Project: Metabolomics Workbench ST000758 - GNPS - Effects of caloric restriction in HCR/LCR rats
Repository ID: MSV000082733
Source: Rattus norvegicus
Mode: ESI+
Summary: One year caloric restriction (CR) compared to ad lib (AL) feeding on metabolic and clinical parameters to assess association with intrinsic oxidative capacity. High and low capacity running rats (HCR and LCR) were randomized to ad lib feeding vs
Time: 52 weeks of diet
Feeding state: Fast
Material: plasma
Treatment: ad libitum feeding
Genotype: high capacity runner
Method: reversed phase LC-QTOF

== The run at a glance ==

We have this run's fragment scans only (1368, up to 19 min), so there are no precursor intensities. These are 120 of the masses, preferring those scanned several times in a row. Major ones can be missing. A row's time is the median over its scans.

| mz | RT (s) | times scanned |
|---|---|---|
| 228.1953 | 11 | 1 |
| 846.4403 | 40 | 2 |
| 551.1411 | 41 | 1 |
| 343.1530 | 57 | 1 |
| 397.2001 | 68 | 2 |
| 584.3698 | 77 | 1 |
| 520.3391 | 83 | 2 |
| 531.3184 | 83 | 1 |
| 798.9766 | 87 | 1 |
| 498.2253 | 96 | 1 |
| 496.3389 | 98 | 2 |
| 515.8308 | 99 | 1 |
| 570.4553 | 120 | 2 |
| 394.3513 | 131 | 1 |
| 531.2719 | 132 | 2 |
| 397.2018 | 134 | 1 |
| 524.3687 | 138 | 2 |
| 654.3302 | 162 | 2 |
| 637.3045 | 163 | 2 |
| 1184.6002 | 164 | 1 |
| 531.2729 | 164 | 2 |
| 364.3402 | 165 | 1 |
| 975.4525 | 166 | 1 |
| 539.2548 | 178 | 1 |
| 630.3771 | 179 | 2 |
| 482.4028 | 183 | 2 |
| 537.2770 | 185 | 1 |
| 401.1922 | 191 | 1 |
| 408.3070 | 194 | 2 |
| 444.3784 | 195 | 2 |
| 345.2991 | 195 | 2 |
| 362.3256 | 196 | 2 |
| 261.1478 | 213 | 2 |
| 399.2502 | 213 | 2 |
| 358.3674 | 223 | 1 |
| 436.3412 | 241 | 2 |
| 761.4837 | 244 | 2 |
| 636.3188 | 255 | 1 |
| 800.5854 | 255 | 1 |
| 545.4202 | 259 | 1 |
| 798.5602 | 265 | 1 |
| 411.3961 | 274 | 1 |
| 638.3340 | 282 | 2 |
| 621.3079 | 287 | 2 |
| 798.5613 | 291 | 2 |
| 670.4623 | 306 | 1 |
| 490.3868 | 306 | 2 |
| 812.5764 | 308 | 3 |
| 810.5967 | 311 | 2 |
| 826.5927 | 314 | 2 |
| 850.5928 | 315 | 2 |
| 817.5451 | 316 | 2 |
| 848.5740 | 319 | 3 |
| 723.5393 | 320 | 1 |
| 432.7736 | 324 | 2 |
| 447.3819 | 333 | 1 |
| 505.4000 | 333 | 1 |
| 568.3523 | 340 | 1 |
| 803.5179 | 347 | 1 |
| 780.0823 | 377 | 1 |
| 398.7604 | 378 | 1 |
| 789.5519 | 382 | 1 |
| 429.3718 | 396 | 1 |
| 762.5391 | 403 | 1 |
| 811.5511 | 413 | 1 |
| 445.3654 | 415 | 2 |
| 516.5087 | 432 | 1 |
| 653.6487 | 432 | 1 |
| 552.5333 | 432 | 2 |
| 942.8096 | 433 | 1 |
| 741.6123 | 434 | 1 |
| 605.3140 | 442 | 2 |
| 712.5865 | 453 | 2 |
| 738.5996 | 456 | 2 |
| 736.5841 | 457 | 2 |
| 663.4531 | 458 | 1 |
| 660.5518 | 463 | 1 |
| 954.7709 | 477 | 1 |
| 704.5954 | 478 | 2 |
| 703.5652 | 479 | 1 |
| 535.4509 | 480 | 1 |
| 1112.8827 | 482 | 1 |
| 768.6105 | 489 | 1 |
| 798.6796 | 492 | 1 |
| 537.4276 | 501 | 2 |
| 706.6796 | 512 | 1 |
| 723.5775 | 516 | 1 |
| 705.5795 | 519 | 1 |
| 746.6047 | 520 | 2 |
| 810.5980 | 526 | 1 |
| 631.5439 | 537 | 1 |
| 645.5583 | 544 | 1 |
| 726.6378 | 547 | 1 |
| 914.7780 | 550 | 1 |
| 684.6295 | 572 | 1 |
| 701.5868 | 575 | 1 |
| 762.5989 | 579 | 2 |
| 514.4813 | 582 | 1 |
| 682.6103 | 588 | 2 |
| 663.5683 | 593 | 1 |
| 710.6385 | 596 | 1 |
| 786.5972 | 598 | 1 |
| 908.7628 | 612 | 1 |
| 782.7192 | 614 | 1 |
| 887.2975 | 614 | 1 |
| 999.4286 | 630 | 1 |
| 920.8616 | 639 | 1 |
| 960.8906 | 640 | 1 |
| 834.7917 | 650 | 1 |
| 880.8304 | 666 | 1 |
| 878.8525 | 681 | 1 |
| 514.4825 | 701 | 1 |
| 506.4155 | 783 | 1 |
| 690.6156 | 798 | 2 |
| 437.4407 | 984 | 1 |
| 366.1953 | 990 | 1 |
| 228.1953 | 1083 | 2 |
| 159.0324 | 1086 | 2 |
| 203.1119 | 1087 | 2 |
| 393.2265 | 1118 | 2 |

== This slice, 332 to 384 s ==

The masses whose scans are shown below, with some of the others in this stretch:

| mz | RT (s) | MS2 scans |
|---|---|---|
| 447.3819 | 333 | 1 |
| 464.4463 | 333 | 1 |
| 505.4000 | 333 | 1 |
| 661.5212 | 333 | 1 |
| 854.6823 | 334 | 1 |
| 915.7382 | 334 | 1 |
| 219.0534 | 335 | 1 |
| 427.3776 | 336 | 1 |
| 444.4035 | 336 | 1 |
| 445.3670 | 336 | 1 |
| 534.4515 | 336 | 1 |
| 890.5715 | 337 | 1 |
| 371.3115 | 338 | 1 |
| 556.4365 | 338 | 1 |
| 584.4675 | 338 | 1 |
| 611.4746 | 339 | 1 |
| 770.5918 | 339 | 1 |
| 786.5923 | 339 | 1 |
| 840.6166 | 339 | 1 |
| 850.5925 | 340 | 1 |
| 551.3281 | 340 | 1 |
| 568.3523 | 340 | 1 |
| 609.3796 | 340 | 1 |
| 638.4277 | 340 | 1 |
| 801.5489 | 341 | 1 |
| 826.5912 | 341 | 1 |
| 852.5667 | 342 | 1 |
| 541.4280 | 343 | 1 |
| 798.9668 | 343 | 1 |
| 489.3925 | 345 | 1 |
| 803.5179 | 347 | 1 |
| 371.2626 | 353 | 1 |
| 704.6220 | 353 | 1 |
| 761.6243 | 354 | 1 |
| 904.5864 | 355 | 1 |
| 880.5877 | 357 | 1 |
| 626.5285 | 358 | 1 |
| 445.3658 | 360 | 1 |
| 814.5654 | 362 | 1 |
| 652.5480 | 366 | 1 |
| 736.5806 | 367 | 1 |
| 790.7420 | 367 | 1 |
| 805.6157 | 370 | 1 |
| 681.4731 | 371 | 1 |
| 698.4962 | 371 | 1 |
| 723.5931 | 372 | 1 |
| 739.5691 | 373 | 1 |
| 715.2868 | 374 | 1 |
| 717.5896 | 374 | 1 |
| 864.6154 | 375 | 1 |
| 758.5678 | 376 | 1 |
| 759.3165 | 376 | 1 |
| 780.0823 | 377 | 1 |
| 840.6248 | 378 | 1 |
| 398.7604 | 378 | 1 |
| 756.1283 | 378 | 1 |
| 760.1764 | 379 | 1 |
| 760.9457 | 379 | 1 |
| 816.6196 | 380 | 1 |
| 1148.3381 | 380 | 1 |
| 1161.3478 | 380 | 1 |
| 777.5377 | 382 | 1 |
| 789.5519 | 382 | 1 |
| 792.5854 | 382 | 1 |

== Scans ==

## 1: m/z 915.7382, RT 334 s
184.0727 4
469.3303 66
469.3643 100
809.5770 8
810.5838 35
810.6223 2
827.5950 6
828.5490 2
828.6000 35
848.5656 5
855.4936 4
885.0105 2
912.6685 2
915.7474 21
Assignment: Best ion formula, uncertain: C58H100NaO6+. This scan alone may not settle the call. Estimated probability 0.73.
Annotated peaks: 915.7474 precursor; 469.3643 C29H50NaO3+

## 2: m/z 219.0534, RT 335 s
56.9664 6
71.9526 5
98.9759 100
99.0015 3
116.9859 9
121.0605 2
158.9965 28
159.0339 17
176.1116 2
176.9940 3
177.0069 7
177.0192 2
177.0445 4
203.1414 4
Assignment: Reads as metal adduct ion. Estimated probability 0.60.

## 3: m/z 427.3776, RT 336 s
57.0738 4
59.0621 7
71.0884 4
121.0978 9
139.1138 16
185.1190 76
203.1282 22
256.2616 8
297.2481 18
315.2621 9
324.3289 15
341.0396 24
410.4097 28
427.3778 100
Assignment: Composition C26H51O4+; not identified further. This scan alone may not settle the call.

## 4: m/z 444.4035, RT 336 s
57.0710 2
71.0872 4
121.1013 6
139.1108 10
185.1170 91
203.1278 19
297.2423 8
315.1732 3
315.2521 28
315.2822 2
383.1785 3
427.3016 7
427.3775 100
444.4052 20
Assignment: Composition C26H54NO4+; not identified further. Estimated probability 1.00. Likely class: Fatty Acyls.
Annotated peaks: 444.4052 precursor; 427.3775 C26H51O4+ (loss of NH3); 315.2521 C18H35O4+; 203.1278 C10H19O4+; 185.1170 C10H17O3+; 121.1013 C9H13+

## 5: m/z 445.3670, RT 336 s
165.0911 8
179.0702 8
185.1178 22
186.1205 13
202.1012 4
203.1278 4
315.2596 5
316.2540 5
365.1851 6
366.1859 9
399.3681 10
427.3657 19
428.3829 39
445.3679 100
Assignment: Composition C29H49O3+; not identified further. This scan alone may not settle the call.

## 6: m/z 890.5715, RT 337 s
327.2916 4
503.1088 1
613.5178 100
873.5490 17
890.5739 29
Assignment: Ion C46H85NO13P+, likely [M+NH4]+ of C46H81O13P; structure open. Estimated probability 0.99. Likely class: Glycerophospholipids.
Annotated peaks: 890.5739 precursor; 873.5490 C46H82O13P+ (loss of NH3); 613.5178 C40H69O4+

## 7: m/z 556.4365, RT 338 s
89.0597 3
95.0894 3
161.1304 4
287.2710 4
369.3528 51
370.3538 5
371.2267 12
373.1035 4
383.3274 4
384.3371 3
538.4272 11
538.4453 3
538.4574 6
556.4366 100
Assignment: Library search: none. Formula: undetermined. Mass differences fit H2O to 538.4272. Fragments with one fitting formula: 89.0597 C4H9O2+.

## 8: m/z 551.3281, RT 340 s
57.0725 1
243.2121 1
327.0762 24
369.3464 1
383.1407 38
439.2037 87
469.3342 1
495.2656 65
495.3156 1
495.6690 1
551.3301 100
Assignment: Tentatively bis(2,4-ditert-butylphenyl) phenyl phosphate, CC(C)(C)c1ccc(OP(=O)(Oc2ccccc2)Oc2ccc(C(C)(C)C)cc2C(C)(C)C)c(C(C)(C)C)c1 (C34H47O4P, [M+H]+). Estimated probability 0.55. Likely class: Organic phosphoric acids and derivatives.
Annotated peaks: 551.3301 precursor; 495.2656 C30H40O4P+ (loss of C4H8); 439.2037 C26H32O4P+; 383.1407 C22H24O4P+
Chance of each structure for C34H47O4P [M+H]+: bis(2,4-ditert-butylphenyl) phenyl phosphate, CC(C)(C)c1ccc(OP(=O)(Oc2ccccc2)Oc2ccc(C(C)(C)C)cc2C(C)(C)C)c(C(C)(C)C)c1, p=0.55; something else, p=0.45

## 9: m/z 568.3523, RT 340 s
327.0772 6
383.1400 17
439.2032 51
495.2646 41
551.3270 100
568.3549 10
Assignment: Comes out with scan 8, and together they fit one molecule, C34H47O4P, as [M+H]+ there and [M+NH4]+ here. That would make the ion C34H51NO4P+.
Annotated peaks: 568.3549 precursor; 551.3270 C34H48O4P+ (loss of NH3); 495.2646 C30H40O4P+ (loss of C4H11N); 439.2032 C26H32O4P+; 383.1400 C22H24O4P+; 327.0772 C18H16O4P+
Chance of each structure for C34H47O4P [M+NH4]+: bis(2,4-ditert-butylphenyl) phenyl phosphate, CC(C)(C)c1ccc(OP(=O)(Oc2ccccc2)Oc2ccc(C(C)(C)C)cc2C(C)(C)C)c(C(C)(C)C)c1, p=0.22; CC(C)(C)c1ccc(OP(=O)(Oc2ccc(C(C)(C)C)cc2)Oc2ccc(C(C)(C)C)cc2C(C)(C)C)cc1 (in silico), p=0.12; something else, p=0.66

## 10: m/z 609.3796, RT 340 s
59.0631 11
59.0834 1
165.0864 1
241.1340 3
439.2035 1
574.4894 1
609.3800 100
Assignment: Best ion formula, uncertain: C36H54N2O4P+. Another ion of the same compound would help confirm this.

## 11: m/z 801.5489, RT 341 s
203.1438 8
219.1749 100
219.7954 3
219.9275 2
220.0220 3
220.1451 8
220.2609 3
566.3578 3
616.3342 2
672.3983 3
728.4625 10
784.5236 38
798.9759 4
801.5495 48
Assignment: Tentatively Irganox 3114, CC(C)(C)c1cc(Cn2c(=O)n(Cc3cc(C(C)(C)C)c(O)c(C(C)(C)C)c3)c(=O)n(Cc3cc(C(C)(C)C)c(O)c(C(C)(C)C)c3)c2=O)cc(C(C)(C)C)c1O (C48H69N3O6, [M+NH4]+). Estimated probability 0.66. Likely class: Benzene and substituted derivatives.
Annotated peaks: 801.5495 precursor; 784.5236 C48H70N3O6+ (loss of NH3); 728.4625 C44H62N3O6+ (loss of C4H11N); 220.1451 C12H18N3O+; 219.1749 C15H23O+; 203.1438 C14H19O+
Chance of each structure for C48H69N3O6 [M+NH4]+: Irganox 3114, CC(C)(C)c1cc(Cn2c(=O)n(Cc3cc(C(C)(C)C)c(O)c(C(C)(C)C)c3)c(=O)n(Cc3cc(C(C)(C)C)c(O)c(C(C)(C)C)c3)c2=O)cc(C(C)(C)C)c1O, p=0.66; something else, p=0.34

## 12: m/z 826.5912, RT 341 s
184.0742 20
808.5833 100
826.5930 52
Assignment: Ion C46H85NO9P+, likely [M+H]+ of C46H84NO9P; structure open. Estimated probability 0.84. Likely class: Glycerophospholipids.
Annotated peaks: 826.5930 precursor; 808.5833 C46H83NO8P+ (loss of H2O); 184.0742 C5H15NO4P+

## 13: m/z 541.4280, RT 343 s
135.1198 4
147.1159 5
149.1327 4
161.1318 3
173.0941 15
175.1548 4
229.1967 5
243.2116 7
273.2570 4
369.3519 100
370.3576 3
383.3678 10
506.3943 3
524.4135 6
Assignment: Composition C35H57O4+; not identified further. Estimated probability 0.93. Likely class: Steroids and steroid derivatives. This scan alone may not settle the call.
Annotated peaks: 383.3678 C28H47+; 369.3519 C27H45+; 243.2116 C18H27+; 229.1967 C17H25+; 149.1327 C11H17+

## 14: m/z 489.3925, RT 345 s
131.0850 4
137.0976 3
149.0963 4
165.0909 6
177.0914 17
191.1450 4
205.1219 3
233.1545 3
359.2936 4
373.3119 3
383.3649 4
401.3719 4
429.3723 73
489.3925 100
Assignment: Composition C31H53O4+; not identified further. Estimated probability 0.98.
Annotated peaks: 489.3925 precursor; 429.3723 C29H49O2+ (loss of C2H4O2); 359.2936 C24H39O2+; 233.1545 C15H21O2+; 191.1450 C13H19O+; 177.0914 C11H13O2+; 165.0909 C10H13O2+; 149.0963 C10H13O+; 137.0976 C9H13O+; 131.0850 C10H11+

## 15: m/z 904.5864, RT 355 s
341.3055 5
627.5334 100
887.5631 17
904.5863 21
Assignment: Ion C47H87NO13P+, likely [M+NH4]+ of C47H83O13P; structure open. Estimated probability 0.99. Likely class: Glycerophospholipids.
Annotated peaks: 904.5863 precursor; 887.5631 C47H84O13P+ (loss of NH3); 627.5334 C41H71O4+; 341.3055 C21H41O3+

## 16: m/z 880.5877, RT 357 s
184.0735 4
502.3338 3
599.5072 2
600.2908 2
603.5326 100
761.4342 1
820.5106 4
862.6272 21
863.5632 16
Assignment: phosphatidylinositol; PI 36:2; C45H83O13P; [M+NH4]+. Only the total of carbons and double bonds is known.
Annotated peaks: 863.5632 C45H84O13P+ (loss of NH3)

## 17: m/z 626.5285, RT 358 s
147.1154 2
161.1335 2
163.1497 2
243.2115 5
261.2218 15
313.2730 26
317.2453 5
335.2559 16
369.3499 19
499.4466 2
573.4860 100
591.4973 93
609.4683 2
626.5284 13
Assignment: Ion C37H72NO6+, likely [M+NH4]+ of C37H68O6; structure open. Estimated probability 0.96.
Annotated peaks: 591.4973 C37H67O5+ (loss of H2O + NH3); 573.4860 C37H65O4+ (loss of 2 H2O + NH3); 313.2730 C19H37O3+; 261.2218 C18H29O+; 243.2115 C18H27+

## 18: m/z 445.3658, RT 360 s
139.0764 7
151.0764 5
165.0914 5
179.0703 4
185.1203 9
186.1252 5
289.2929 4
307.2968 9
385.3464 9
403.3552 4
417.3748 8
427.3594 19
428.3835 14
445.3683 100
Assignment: Best ion formula, uncertain: C29H49O3+. Estimated probability 0.78.
Annotated peaks: 445.3683 precursor; 427.3594 C29H47O2+ (loss of H2O); 417.3748 C28H49O2+ (loss of CO); 403.3552 C27H47O2+ (loss of C2H2O); 385.3464 C27H45O+ (loss of C2H4O2); 179.0703 C10H11O3+; 165.0914 C10H13O2+; 151.0764 C9H11O2+; 139.0764 C8H11O2+
Chance of each structure for C29H48O3 [M+H]+: 4alpha-carboxy-4beta-methyl-5alpha-cholest-8-en-3beta-ol, CC(C)CCCC(C)C1CCC2C3=C(CCC21C)C1(C)CCC(O)C(C)(C(=O)O)C1CC3, p=0.07; Cc1c(C)c2c(c(C)c1O)C(=O)CC(C)(CCCC(C)CCCC(C)CCCC(C)C)O2, p=0.06; b-hydroxy-4b-methyl-5a-cholest-7-ene-4a-carboxylate, CC(C)CCCC(C)C1CCC2C3=CCC4C(C)(CCC(O)C4(C)C(=O)O)C3CCC21C, p=0.04; something else, p=0.83

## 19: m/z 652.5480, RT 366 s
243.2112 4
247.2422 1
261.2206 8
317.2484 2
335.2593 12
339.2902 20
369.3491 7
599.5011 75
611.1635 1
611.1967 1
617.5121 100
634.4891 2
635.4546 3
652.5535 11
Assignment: Best ion formula, uncertain: C39H74NO6+.
Annotated peaks: 652.5535 precursor; 617.5121 C39H69O5+ (loss of H2O + NH3); 599.5011 C39H67O4+ (loss of 2 H2O + NH3); 339.2902 C21H39O3+; 335.2593 C21H35O3+; 261.2206 C18H29O+

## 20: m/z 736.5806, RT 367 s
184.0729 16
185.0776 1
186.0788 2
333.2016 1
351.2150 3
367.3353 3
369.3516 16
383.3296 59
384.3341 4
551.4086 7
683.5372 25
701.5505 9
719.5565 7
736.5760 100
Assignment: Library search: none. Ranked ion formulas (unconfirmed): C42H78N3O7+, score 0.60. If right, neutral C42H74N2O7, [M+NH4]+. Assuming C42H78N3O7+: fragment formulas: 719.5565 C42H75N2O7+, 701.5505 C42H73N2O6+, 683.5372 C42H71N2O5+, 551.4086 C31H55N2O6+, 369.3516 C27H45+. Mass differences fit NH3 to 719.5565, H2O + NH3 to 701.5505.

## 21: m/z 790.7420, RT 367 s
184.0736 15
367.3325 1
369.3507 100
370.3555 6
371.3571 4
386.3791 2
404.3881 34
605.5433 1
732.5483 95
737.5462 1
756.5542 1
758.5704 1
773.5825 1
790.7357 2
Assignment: Best ion formula, uncertain: C54H96NO2+. Estimated probability 0.58.
Annotated peaks: 404.3881 C27H50NO+; 369.3507 C27H45+

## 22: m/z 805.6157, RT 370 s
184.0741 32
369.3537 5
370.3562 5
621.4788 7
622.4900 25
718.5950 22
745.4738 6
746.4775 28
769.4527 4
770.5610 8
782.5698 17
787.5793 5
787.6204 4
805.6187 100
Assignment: Best ion formula, uncertain: C45H87N2NaO6P+. Another ion of the same compound would help confirm this.

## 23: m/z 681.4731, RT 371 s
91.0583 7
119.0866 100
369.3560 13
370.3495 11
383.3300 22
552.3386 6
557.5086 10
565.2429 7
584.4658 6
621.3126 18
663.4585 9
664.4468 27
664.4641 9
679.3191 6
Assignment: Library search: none. Formula: undetermined. Mass differences fit NH3 to 664.4468. Fragments with one fitting formula: 119.0866 C9H11+.

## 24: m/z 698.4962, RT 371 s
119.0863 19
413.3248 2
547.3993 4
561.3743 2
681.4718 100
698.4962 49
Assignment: Best ion formula, uncertain: C42H68NO7+. Estimated probability 0.58.
Annotated peaks: 698.4962 precursor; 681.4718 C42H65O7+ (loss of NH3); 547.3993 C33H55O6+; 119.0863 C9H11+
Chance of each structure for C42H64O7 [M+NH4]+: CCCCCCCCCCCCCCCCCC(=O)OCC(O)C1OC(c2ccc(C)c(C)c2)OC2COC(c3ccc(C)c(C)c3)OC21, p=0.14; something else, p=0.86

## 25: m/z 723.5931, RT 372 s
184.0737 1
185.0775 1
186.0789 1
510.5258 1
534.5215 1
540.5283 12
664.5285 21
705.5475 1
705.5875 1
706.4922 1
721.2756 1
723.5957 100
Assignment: Best ion formula, uncertain: C45H79N4OS+. This scan alone may not settle the call. Estimated probability 0.80.
Annotated peaks: 723.5957 precursor; 664.5285 C42H70N3OS+ (loss of C3H9N)

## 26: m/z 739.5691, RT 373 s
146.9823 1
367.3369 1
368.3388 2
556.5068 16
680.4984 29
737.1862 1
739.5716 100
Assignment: Ion C40H81N2NaO6P+, likely [M+Na]+ of C40H81N2O6P; structure open. Estimated probability 0.89. Likely class: Sphingolipids.
Annotated peaks: 739.5716 precursor; 680.4984 C37H72NNaO6P+ (loss of C3H9N)

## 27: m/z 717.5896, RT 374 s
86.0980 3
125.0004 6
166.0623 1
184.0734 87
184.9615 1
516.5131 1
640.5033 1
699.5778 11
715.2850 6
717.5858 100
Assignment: Comes out with scan 26, and together they fit one molecule, C40H81N2O6P, as [M+Na]+ there and [M+H]+ here. Lipid: SM 35:1;O2 (C40H81N2O6P, [M+H]+). Sum composition; the individual chains are not resolved.
Annotated peaks: 717.5858 precursor; 699.5778 C40H80N2O5P+ (loss of H2O); 184.0734 C5H15NO4P+; 125.0004 C2H6O4P+

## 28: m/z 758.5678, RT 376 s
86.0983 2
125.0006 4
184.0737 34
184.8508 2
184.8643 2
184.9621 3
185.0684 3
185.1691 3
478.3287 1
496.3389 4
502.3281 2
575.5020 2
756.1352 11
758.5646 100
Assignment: phosphatidylcholine; PC 34:2; C42H80NO8P; [M+H]+.
Annotated peaks: 758.5646 precursor; 575.5020 C37H67O4+; 502.3281 C26H49NO6P+; 496.3389 C24H51NO7P+; 184.0737 C5H15NO4P+; 125.0006 C2H6O4P+

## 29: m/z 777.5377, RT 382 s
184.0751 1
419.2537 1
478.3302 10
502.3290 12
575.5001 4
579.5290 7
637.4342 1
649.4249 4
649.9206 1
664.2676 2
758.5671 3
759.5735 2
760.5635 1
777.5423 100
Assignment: Best ion formula, uncertain: C43H79NaO8P+. Another ion of the same compound would help confirm this.

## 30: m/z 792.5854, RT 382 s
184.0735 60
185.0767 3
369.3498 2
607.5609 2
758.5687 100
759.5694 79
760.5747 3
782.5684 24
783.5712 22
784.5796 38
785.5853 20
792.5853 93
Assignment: [M+H]+ of PC O-38:6, C46H82NO7P (rule-based lipid annotation). Sum composition; the individual chains are not resolved.
Annotated peaks: 792.5853 precursor; 758.5687 C46H79O6P+•; 184.0735 C5H15NO4P+

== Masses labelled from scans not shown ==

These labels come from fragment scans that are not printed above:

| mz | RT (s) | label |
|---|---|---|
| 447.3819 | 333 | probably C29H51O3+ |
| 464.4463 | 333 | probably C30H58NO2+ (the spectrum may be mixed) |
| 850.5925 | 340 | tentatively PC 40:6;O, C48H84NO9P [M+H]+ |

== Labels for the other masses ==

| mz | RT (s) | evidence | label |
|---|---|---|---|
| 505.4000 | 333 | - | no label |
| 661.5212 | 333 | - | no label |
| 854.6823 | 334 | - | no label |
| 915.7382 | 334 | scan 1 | tentatively C58H100NaO6+ |
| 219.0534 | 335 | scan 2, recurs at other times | probably a metal adduct ion (perhaps background, or a peak's tail) |
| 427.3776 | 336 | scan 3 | probably C26H51O4+ |
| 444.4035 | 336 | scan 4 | C26H54NO4+ |
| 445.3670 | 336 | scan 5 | probably C29H49O3+ |
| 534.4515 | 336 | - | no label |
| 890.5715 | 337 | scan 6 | probably C46H81O13P [M+NH4]+ |
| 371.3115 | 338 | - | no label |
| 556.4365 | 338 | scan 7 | no label |
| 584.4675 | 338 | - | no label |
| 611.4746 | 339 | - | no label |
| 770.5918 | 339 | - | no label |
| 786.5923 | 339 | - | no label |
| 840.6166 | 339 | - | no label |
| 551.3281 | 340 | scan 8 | tentatively bis(2,4-ditert-butylphenyl) phenyl phosphate, C34H47O4P [M+H]+, usually a lab contaminant |
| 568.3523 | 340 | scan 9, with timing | probably [M+NH4]+ of the molecule that gives 551.3281 (tentatively bis(2,4-ditert-butylphenyl) phenyl phosphate), usually a lab contaminant |
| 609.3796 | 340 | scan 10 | tentatively C36H54N2O4P+ |
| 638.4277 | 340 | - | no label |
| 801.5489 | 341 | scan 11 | tentatively Irganox 3114, C48H69N3O6 [M+NH4]+, usually a lab contaminant |
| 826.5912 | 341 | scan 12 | probably C46H84NO9P [M+H]+ |
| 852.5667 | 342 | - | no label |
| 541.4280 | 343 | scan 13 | probably C35H57O4+ |
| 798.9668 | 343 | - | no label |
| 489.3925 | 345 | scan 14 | C31H53O4+ |
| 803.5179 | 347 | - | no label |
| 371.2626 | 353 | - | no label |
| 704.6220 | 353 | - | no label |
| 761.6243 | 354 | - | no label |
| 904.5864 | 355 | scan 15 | probably C47H83O13P [M+NH4]+ |
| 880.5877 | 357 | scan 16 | PI 36:2, C45H83O13P [M+NH4]+ |
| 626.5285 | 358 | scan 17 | probably C37H68O6 [M+NH4]+ |
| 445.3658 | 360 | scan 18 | tentatively C29H49O3+ |
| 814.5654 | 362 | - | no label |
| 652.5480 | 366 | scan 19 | tentatively C39H74NO6+ |
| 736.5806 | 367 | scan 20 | no label |
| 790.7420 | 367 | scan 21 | tentatively C54H96NO2+ |
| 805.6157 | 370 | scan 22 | tentatively C45H87N2NaO6P+ |
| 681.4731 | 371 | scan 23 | no label |
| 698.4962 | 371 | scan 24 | tentatively C42H68NO7+ |
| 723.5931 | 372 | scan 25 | tentatively C45H79N4OS+ |
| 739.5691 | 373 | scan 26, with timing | probably [M+Na]+ of the molecule that gives 717.5896 (SM 35:1;O2) |
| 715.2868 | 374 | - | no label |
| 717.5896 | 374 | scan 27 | SM 35:1;O2, C40H81N2O6P [M+H]+ |
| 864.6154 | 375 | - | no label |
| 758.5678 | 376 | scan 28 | PC 34:2, C42H80NO8P [M+H]+ |
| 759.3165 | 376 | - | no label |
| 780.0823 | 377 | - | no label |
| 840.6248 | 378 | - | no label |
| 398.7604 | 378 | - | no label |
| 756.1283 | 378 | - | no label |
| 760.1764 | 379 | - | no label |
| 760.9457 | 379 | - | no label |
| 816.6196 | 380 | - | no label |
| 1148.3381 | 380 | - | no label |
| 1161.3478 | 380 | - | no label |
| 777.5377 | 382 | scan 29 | tentatively C43H79NaO8P+ |
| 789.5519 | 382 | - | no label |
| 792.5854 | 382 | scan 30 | PC O-38:6, C46H82NO7P [M+H]+ |

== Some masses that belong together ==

- At 340 s, 2 masses probably come from one molecule, tentatively bis(2,4-ditert-butylphenyl) phenyl phosphate (C34H47O4P), usually a lab contaminant: 551.3281 [M+H]+ and 568.3523 [M+NH4]+.
- At 374 s, 2 masses probably come from one molecule, SM 35:1;O2 (C40H81N2O6P): 717.5896 [M+H]+ and 739.5691 [M+Na]+.